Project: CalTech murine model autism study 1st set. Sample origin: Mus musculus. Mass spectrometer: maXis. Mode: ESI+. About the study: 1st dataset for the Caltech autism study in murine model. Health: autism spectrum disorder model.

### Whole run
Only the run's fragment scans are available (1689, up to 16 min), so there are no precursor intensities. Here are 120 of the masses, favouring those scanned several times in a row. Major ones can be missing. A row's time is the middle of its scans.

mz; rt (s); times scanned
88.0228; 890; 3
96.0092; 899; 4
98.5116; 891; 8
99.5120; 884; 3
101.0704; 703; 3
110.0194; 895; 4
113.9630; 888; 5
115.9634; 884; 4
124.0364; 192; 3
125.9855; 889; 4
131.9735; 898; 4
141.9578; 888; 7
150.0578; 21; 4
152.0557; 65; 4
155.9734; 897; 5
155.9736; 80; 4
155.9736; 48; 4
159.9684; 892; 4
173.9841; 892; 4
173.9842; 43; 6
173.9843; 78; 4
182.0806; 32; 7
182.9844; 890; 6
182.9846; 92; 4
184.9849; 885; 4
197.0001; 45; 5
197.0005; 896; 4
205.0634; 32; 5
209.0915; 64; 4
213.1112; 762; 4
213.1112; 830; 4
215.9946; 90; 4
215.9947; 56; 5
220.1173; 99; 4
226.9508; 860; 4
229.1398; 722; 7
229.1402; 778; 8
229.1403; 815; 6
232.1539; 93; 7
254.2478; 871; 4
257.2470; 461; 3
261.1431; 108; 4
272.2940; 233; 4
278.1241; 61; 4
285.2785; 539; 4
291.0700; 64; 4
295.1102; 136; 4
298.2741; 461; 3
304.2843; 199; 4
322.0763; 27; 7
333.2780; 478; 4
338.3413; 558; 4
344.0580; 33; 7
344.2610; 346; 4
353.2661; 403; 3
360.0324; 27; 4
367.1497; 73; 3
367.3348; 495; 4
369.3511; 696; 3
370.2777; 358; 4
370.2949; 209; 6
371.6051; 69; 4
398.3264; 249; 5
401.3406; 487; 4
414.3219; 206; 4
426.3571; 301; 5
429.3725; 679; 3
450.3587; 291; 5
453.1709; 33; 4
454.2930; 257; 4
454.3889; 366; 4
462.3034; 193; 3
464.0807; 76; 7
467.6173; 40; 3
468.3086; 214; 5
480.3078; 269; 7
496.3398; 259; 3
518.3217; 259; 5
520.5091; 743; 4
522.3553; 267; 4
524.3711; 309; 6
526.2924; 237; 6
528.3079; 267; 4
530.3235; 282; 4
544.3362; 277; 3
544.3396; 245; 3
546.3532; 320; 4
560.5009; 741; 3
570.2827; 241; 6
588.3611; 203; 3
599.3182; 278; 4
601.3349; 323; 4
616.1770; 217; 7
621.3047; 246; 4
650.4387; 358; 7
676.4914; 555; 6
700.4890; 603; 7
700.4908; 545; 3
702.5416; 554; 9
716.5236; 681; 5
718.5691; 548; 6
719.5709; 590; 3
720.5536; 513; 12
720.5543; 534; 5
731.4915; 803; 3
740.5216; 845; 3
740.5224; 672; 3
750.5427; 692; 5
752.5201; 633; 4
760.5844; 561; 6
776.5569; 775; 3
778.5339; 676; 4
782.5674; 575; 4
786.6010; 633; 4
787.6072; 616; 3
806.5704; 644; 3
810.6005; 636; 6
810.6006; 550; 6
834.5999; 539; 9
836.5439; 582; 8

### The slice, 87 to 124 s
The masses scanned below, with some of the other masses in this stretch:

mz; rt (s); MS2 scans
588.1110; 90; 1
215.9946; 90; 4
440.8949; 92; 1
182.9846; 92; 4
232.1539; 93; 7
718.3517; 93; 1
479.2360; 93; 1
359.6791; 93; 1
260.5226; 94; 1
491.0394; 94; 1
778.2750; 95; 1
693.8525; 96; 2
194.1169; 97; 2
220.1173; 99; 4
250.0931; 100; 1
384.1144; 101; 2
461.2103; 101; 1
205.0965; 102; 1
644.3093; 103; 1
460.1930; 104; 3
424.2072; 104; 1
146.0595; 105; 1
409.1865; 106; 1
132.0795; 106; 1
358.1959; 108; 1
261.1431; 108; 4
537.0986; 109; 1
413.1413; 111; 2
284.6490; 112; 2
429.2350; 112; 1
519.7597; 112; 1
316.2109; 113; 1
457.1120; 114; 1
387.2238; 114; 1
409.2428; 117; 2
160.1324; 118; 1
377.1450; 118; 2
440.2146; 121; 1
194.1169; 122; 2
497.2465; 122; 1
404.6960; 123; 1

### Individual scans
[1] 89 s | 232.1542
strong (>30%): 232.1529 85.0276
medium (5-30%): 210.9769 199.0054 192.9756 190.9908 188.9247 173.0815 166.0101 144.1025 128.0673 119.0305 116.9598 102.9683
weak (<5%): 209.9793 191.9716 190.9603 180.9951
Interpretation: acylcarnitine; CAR 4:0; C11H21NO4; [M+H]+.
Assigned peaks:
232.1529 C11H22NO4+ precursor
85.0276 C4H5O2+ (C7H17NO2 lost)

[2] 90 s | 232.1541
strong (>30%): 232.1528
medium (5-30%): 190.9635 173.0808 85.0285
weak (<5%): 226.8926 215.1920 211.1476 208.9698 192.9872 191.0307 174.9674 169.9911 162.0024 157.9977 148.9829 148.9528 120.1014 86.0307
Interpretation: Ion formula C11H22NO4+; adduct and structure open.
Assigned peaks:
232.1528 C11H22NO4+ precursor
173.0808 C8H13O4+ (C3H9N lost)
120.1014 C5H14NO2+ (C6H8O2 lost)
85.0285 C4H5O2+ (C7H17NO2 lost)

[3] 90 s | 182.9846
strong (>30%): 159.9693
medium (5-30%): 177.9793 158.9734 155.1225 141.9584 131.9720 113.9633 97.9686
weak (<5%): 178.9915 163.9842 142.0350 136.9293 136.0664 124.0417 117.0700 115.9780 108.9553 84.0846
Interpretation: Likely inorganic or metal-containing ion.

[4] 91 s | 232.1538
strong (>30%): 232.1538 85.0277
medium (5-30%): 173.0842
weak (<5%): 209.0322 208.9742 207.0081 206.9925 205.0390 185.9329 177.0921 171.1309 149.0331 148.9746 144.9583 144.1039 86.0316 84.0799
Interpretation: Ion formula C11H22NO4+; adduct and structure open. Likely class: Fatty Acyls.
Assigned peaks:
232.1538 C11H22NO4+ precursor
85.0277 C4H5O2+ (C7H17NO2 lost)

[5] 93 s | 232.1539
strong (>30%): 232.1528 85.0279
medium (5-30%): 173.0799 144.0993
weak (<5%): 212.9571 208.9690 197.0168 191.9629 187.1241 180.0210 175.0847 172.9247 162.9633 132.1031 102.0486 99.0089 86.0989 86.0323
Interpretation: Ion formula C11H22NO4+; adduct and structure open. Likely class: Fatty Acyls.
Assigned peaks:
232.1528 C11H22NO4+ precursor
173.0799 C8H13O4+ (C3H9N lost)
85.0279 C4H5O2+ (C7H17NO2 lost)

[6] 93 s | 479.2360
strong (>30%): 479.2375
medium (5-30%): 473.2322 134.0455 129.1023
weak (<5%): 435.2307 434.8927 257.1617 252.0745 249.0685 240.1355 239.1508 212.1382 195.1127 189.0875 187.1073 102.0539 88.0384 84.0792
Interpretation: By mass alone: 134.0455 C5H4N5+, 129.1023 C6H13N2O+, 102.0539 C4H8NO2+, 88.0384 C3H6NO2+.

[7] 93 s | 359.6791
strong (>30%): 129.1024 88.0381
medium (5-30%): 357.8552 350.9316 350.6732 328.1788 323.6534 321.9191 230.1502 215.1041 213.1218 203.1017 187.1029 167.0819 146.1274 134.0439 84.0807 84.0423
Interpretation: By mass alone: 129.1024 C6H13N2O+, 84.0807 C5H10N+.

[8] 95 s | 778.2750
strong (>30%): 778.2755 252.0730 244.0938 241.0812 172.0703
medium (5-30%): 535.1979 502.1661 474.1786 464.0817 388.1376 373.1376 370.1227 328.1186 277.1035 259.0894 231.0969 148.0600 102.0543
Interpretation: By mass alone: 148.0600 C5H10NO4+, 102.0543 C4H8NO2+.

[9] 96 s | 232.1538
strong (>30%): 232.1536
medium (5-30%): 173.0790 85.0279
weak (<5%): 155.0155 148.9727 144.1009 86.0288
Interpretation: Fragments are those of a acylcarnitine. Mass fits CAR 4:0, C11H21NO4, as [M+H]+.
Assigned peaks:
232.1536 C11H22NO4+ precursor
144.1009 C7H14NO2+ (C4H8O2 lost)
85.0279 C4H5O2+ (C7H17NO2 lost)

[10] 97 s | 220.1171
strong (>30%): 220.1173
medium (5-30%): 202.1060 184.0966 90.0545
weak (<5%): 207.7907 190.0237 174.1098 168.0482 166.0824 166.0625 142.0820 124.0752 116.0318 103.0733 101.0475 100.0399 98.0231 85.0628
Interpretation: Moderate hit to pantothenic acid, CC(C)(CO)C(O)C(=O)NCCC(=O)O; C9H17NO5 as [M+H]+. The formula is firmer than the structure. (Organic oxygen compounds > Organooxygen compounds).
Assigned peaks:
220.1173 C9H18NO5+ precursor
202.1060 C9H16NO4+ (H2O lost)
184.0966 C9H14NO3+ (2 H2O lost)
124.0752 C7H10NO+
100.0399 C4H6NO2+ (C5H12O3 lost)
98.0231 C4H4NO2+
90.0545 C3H8NO2+ (C6H10O3 lost)

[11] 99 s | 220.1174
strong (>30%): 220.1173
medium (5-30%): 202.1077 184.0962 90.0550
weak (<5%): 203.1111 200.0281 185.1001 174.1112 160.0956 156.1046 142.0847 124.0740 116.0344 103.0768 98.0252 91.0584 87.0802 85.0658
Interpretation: C9H17NO5, seen as [M+H]+. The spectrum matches pantothenic acid, CC(C)(CO)C(O)C(=O)NCCC(=O)O (MSI level 2). Isomers are not excluded. Class: Organic oxygen compounds > Organooxygen compounds.
Assigned peaks:
220.1173 C9H18NO5+ precursor
202.1077 C9H16NO4+ (H2O lost)
184.0962 C9H14NO3+ (2 H2O lost)
174.1112 C8H16NO3+ (CH2O2 lost)
160.0956 C7H14NO3+ (C2H4O2 lost)
116.0344 C4H6NO3+ (C5H12O2 lost)
90.0550 C3H8NO2+ (C6H10O3 lost)
87.0802 C5H11O+ (C4H7NO4 lost)

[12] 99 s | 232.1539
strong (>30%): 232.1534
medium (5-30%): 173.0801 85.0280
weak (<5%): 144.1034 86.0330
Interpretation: Ion formula C11H22NO4+; adduct and structure open. Likely class: Fatty Acyls.
Assigned peaks:
232.1534 C11H22NO4+ precursor
173.0801 C8H13O4+ (C3H9N lost)
85.0280 C4H5O2+ (C7H17NO2 lost)

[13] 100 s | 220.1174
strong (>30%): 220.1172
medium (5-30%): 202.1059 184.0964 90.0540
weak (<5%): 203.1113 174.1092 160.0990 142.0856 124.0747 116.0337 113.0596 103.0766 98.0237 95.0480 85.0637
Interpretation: [M+H]+ of pantothenic acid (C9H17NO5); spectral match. CC(C)(CO)C(O)C(=O)NCCC(=O)O. Compound class: Organooxygen compounds.
Assigned peaks:
220.1172 C9H18NO5+ precursor
202.1059 C9H16NO4+ (H2O lost)
184.0964 C9H14NO3+ (2 H2O lost)
142.0856 C7H12NO2+ (C2H6O3 lost)
124.0747 C7H10NO+
116.0337 C4H6NO3+ (C5H12O2 lost)
98.0237 C4H4NO2+
95.0480 C6H7O+
90.0540 C3H8NO2+ (C6H10O3 lost)
85.0637 C5H9O+ (C4H9NO4 lost)

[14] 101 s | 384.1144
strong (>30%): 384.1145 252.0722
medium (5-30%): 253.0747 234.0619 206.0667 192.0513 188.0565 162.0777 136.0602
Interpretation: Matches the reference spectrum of S-N6-succinyladenosine. Formula C14H17N5O8, ion [M+H]+, structure O=C(O)CC(Nc1ncnc2c1ncn2C1OC(CO)C(O)C1O)C(=O)O. Class: Nucleosides, nucleotides, and analogues / Purine nucleosides.
Assigned peaks:
384.1145 C14H18N5O8+ precursor
252.0722 C9H10N5O4+ (C5H8O4 lost)
234.0619 C9H8N5O3+ (C5H10O5 lost)
206.0667 C8H8N5O2+ (C6H10O6 lost)
192.0513 C7H6N5O2+ (C7H12O6 lost)
188.0565 C8H6N5O+ (C6H12O7 lost)
162.0777 C7H8N5+
136.0602 C4H10NO4+

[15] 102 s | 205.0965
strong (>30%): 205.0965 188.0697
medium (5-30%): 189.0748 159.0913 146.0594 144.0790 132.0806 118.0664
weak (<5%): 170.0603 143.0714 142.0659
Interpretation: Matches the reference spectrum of Tryptophan. Formula C11H12N2O2, ion [M+H]+, structure NC(Cc1c[nH]c2ccccc12)C(=O)O. Alternative with the same formula: O=C(O)CNCc1c[nH]c2ccccc12. Compound class: Organoheterocyclic compounds > Indoles and derivatives.
Assigned peaks:
205.0965 C11H13N2O2+ precursor
188.0697 C11H10NO2+ (NH3 lost)
170.0603 C11H8NO+ (H2O + NH3 lost)
159.0913 C10H11N2+ (CH2O2 lost)
146.0594 C9H8NO+ (C2H5NO lost)
132.0806 C9H10N+ (C2H3NO2 lost)

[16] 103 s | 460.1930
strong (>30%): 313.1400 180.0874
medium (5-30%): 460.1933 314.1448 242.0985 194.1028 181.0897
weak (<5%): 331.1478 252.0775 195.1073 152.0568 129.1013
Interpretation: 5-methyltetrahydrofolic acid, CN1c2c(nc(N)[nH]c2=O)NCC1CNc1ccc(C(=O)NC(CCC(=O)O)C(=O)O)cc1; C20H25N7O6, [M+H]+. No standard was run. Likely class: Pteridines and derivatives.
Possible structures for C20H25N7O6 [M+H]+ (probability):
5-methyltetrahydrofolic acid, CN1c2c(nc(N)[nH]c2=O)NCC1CNc1ccc(C(=O)NC(CCC(=O)O)C(=O)O)cc1 0.93
not listed 0.07
Assigned peaks:
460.1933 C20H26N7O6+ precursor
313.1400 C15H17N6O2+ (C5H9NO4 lost)
242.0985 C7H12N7O3+
194.1028 C8H12N5O+
180.0874 C7H10N5O+

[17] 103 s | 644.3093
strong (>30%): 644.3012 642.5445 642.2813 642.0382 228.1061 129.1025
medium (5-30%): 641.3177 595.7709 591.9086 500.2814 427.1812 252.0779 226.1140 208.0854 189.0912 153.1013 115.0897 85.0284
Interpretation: By mass alone: 129.1025 C6H13N2O+, 85.0284 C4H5O2+.

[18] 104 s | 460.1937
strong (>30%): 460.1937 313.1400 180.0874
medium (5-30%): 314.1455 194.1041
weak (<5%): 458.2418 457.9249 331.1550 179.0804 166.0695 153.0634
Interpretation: 5-methyltetrahydrofolic acid, CN1c2c(nc(N)[nH]c2=O)NCC1CNc1ccc(C(=O)NC(CCC(=O)O)C(=O)O)cc1; C20H25N7O6, [M+H]+. No standard was run. Likely class: Pteridines and derivatives.
Possible structures for C20H25N7O6 [M+H]+ (probability):
5-methyltetrahydrofolic acid, CN1c2c(nc(N)[nH]c2=O)NCC1CNc1ccc(C(=O)NC(CCC(=O)O)C(=O)O)cc1 0.92
not listed 0.08
Assigned peaks:
460.1937 C20H26N7O6+ precursor
313.1400 C15H17N6O2+ (C5H9NO4 lost)
194.1041 C10H14N2O2+•
180.0874 C7H10N5O+
179.0804 C9H11N2O2+

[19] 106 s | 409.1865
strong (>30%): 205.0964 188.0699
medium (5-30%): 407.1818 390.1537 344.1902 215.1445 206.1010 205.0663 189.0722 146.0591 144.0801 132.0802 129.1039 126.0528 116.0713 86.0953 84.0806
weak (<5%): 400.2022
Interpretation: Appears at about the same time as scan 15, and the two masses fit one molecule, C11H12N2O2, as [M+H]+ there and [2M+H]+ here. The ion is then C22H25N4O4+.
Assigned peaks:
205.0964 C11H13N2O2+
188.0699 C11H10NO2+
146.0591 C9H8NO+
144.0801 C10H10N+
132.0802 C9H10N+
86.0953 C5H12N+
84.0806 C5H10N+

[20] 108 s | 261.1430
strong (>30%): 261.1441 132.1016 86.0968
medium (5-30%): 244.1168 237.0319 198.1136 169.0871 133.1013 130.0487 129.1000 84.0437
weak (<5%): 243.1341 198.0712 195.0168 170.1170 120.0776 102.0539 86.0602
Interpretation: Ion C11H21N2O5+, likely [M+H]+ of C11H20N2O5; structure open. Likely class: Carboxylic acids and derivatives.
Assigned peaks:
261.1441 C11H21N2O5+ precursor
244.1168 C11H18NO5+ (NH3 lost)
243.1341 C11H19N2O4+ (H2O lost)
170.1170 C9H16NO2+ (C2H5NO3 lost)
133.1013 C10H13+
132.1016 C6H14NO2+ (C5H7NO3 lost)
130.0487 C5H8NO3+ (C6H13NO2 lost)
102.0539 C4H8NO2+ (C7H13NO3 lost)
86.0968 C5H12N+ (C6H9NO5 lost)
86.0602 C4H8NO+ (C7H13NO4 lost)
84.0437 C4H6NO+ (C7H15NO4 lost)

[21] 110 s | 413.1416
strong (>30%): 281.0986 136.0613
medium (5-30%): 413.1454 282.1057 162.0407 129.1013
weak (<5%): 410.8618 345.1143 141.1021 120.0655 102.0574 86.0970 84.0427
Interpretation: Formula C15H20N6O8, ion [M+H]+. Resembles N6-Threonylcarbamoyladenosine (c1(NC(=O)NC(C(=O)O)C(C)O)ncnc2c1ncn2C1OC(CO)C(O)C1O) but not peak for peak; possibly an isomer. Belongs to Purine nucleosides.
Assigned peaks:
281.0986 C10H13N6O4+ (C5H8O4 lost)
162.0407 C6H4N5O+
136.0613 C5H6N5+
120.0655 C4H10NO3+

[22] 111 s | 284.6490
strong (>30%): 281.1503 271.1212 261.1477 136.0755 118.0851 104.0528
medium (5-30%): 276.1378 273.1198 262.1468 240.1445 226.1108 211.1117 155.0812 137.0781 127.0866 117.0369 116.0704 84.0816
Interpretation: No confident match or formula.

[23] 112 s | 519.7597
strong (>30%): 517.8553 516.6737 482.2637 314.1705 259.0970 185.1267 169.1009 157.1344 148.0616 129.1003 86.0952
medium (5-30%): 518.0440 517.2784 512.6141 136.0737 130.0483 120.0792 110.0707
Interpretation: By mass alone: 169.1009 C13H13+, 110.0707 C5H8N3+. Possible markers: 110.0707 (histidine immonium).

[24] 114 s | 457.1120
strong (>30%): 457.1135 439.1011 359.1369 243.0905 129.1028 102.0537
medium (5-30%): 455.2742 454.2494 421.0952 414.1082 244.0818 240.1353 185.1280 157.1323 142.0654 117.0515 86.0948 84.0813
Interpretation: C17H19FKN8O4+ fits the precursor's mass; [M+K]+ of C17H19FN8O4. Structure not assigned.
Assigned peaks:
457.1135 C17H19FKN8O4+ precursor
439.1011 C17H17FKN8O3+ (H2O lost)
414.1082 C16H18FKN7O3+ (HNCO lost)
359.1369 C15H16FN8O2+ (C2H3KO2 lost)
244.0818 C11H10N5O2+
185.1280 C9H17N2O2+
129.1028 C6H13N2O+
84.0813 C5H10N+

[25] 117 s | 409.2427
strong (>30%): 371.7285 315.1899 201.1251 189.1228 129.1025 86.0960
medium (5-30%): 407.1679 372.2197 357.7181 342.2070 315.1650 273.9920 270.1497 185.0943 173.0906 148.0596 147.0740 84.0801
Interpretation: By mass alone: 129.1025 C6H13N2O+, 86.0960 C5H12N+, 84.0801 C5H10N+. Possible markers: 86.0960 (leucine or isoleucine immonium), 84.0801 (lysine or pipecolate immonium).

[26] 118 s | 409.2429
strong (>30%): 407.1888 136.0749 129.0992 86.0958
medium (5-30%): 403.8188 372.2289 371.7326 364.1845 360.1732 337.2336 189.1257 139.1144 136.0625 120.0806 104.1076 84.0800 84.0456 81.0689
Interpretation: Precursor loses C2H7N to 364.1845. By mass alone: 120.0806 C8H10N+, 86.0958 C5H12N+, 84.0800 C5H10N+. Possible markers: 120.0806 (phenylalanine immonium), 86.0958 (leucine or isoleucine immonium), 84.0800 (lysine or pipecolate immonium).

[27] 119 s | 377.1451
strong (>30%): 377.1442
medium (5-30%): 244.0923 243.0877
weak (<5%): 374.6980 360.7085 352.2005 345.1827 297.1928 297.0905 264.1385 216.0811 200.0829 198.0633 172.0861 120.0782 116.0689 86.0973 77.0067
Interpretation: Tentatively Riboflavin, Cc1cc2nc3c(=O)[nH]c(=O)nc-3n(CC(O)C(O)C(O)CO)c2cc1C (C17H20N4O6, [M+H]+). Likely class: Pteridines and derivatives.
Possible structures for C17H20N4O6 [M+H]+ (probability):
Riboflavin, Cc1cc2nc3c(=O)[nH]c(=O)nc-3n(CC(O)C(O)C(O)CO)c2cc1C 0.56
Cc1ccc2c(nc3c(=O)[nH]c(=O)nc-3n2CC(O)C(O)C(O)CO)c1C 0.08
Cc1cc2nc3c(=O)n(O)c(=O)nc-3n(CC(O)C(O)CCO)c2cc1C (in silico) 0.03
not listed 0.33
Assigned peaks:
377.1442 C17H21N4O6+ precursor
243.0877 C12H11N4O2+ (C5H10O4 lost)
216.0811 C16H10N+
200.0829 C13H12O2+•
198.0633 C8H10N2O4+•
172.0861 C10H10N3+

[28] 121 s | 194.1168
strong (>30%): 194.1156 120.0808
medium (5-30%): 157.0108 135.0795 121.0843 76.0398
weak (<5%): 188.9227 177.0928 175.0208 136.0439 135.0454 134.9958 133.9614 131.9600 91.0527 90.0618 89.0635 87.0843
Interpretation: Likely Ethyl L-phenylalanate, CCOC(=O)C(N)Cc1ccccc1 (C11H15NO2, [M+H]+). Likely class: Carboxylic acids and derivatives. This scan alone may not settle the call.
Possible structures for C11H15NO2 [M+H]+ (probability):
Ethyl L-phenylalanate, CCOC(=O)C(N)Cc1ccccc1 0.76
not listed 0.24
Assigned peaks:
194.1156 C11H16NO2+ precursor
135.0795 C9H11O+ (C2H5NO lost)
120.0808 C8H10N+ phenylalanine immonium
76.0398 C2H6NO2+ (C9H10 lost)

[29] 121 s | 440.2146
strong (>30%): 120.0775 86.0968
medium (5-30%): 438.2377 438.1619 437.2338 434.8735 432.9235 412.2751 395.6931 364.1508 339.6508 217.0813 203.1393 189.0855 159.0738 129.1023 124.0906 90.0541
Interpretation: By mass alone: 129.1023 C6H13N2O+, 90.0541 C3H8NO2+, 86.0968 C5H12N+. Possible markers: 86.0968 (leucine or isoleucine immonium).

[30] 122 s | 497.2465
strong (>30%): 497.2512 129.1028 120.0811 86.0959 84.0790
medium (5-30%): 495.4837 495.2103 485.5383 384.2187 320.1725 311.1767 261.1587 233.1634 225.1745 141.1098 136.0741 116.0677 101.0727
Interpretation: By mass alone: 120.0811 C8H10N+, 86.0959 C5H12N+. Possible markers: 120.0811 (phenylalanine immonium), 86.0959 (leucine or isoleucine immonium).

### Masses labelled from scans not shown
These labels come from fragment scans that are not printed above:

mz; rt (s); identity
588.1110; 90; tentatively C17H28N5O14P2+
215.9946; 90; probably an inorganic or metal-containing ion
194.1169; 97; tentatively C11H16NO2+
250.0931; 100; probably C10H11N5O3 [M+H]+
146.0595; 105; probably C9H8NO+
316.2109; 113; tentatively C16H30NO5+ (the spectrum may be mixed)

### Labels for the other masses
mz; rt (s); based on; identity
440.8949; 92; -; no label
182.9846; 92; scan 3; probably an inorganic or metal-containing ion
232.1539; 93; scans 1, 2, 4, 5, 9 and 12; CAR 4:0, C11H21NO4 [M+H]+
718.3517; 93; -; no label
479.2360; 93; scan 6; no label
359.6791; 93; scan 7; no label
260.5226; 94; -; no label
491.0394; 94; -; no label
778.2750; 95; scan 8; no label
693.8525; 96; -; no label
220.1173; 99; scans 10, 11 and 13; putatively pantothenic acid, C9H17NO5 [M+H]+
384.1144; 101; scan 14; putatively S-N6-succinyladenosine, C14H17N5O8 [M+H]+
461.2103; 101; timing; probably [2M+Na]+ of the molecule that gives 220.1173 (putatively pantothenic acid)
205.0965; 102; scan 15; putatively Tryptophan or an isomer, C11H12N2O2 [M+H]+
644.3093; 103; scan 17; no label
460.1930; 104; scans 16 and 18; 5-methyltetrahydrofolic acid, C20H25N7O6 [M+H]+
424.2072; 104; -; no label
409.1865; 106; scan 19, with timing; probably [2M+H]+ of the molecule that gives 205.0965 (putatively Tryptophan or an isomer)
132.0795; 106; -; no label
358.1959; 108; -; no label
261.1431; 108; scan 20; probably C11H20N2O5 [M+H]+
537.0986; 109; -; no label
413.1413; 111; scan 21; tentatively N6-Threonylcarbamoyladenosine or an isomer, C15H20N6O8 [M+H]+
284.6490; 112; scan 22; no label
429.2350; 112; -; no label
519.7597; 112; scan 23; no label
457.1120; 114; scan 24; probably C17H19FN8O4 [M+K]+
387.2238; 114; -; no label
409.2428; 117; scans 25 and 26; no label
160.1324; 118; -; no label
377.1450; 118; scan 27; tentatively Riboflavin, C17H20N4O6 [M+H]+
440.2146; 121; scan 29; no label
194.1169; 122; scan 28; likely Ethyl L-phenylalanate, C11H15NO2 [M+H]+
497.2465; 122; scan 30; no label
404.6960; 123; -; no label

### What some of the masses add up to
- At 99 s, 2 masses probably come from one molecule, putatively pantothenic acid (C9H17NO5): 220.1173 [M+H]+ and 461.2103 [2M+Na]+.
- At 102 s, 2 masses probably come from one molecule, putatively Tryptophan or an isomer (C11H12N2O2): 205.0965 [M+H]+ and 409.1865 [2M+H]+.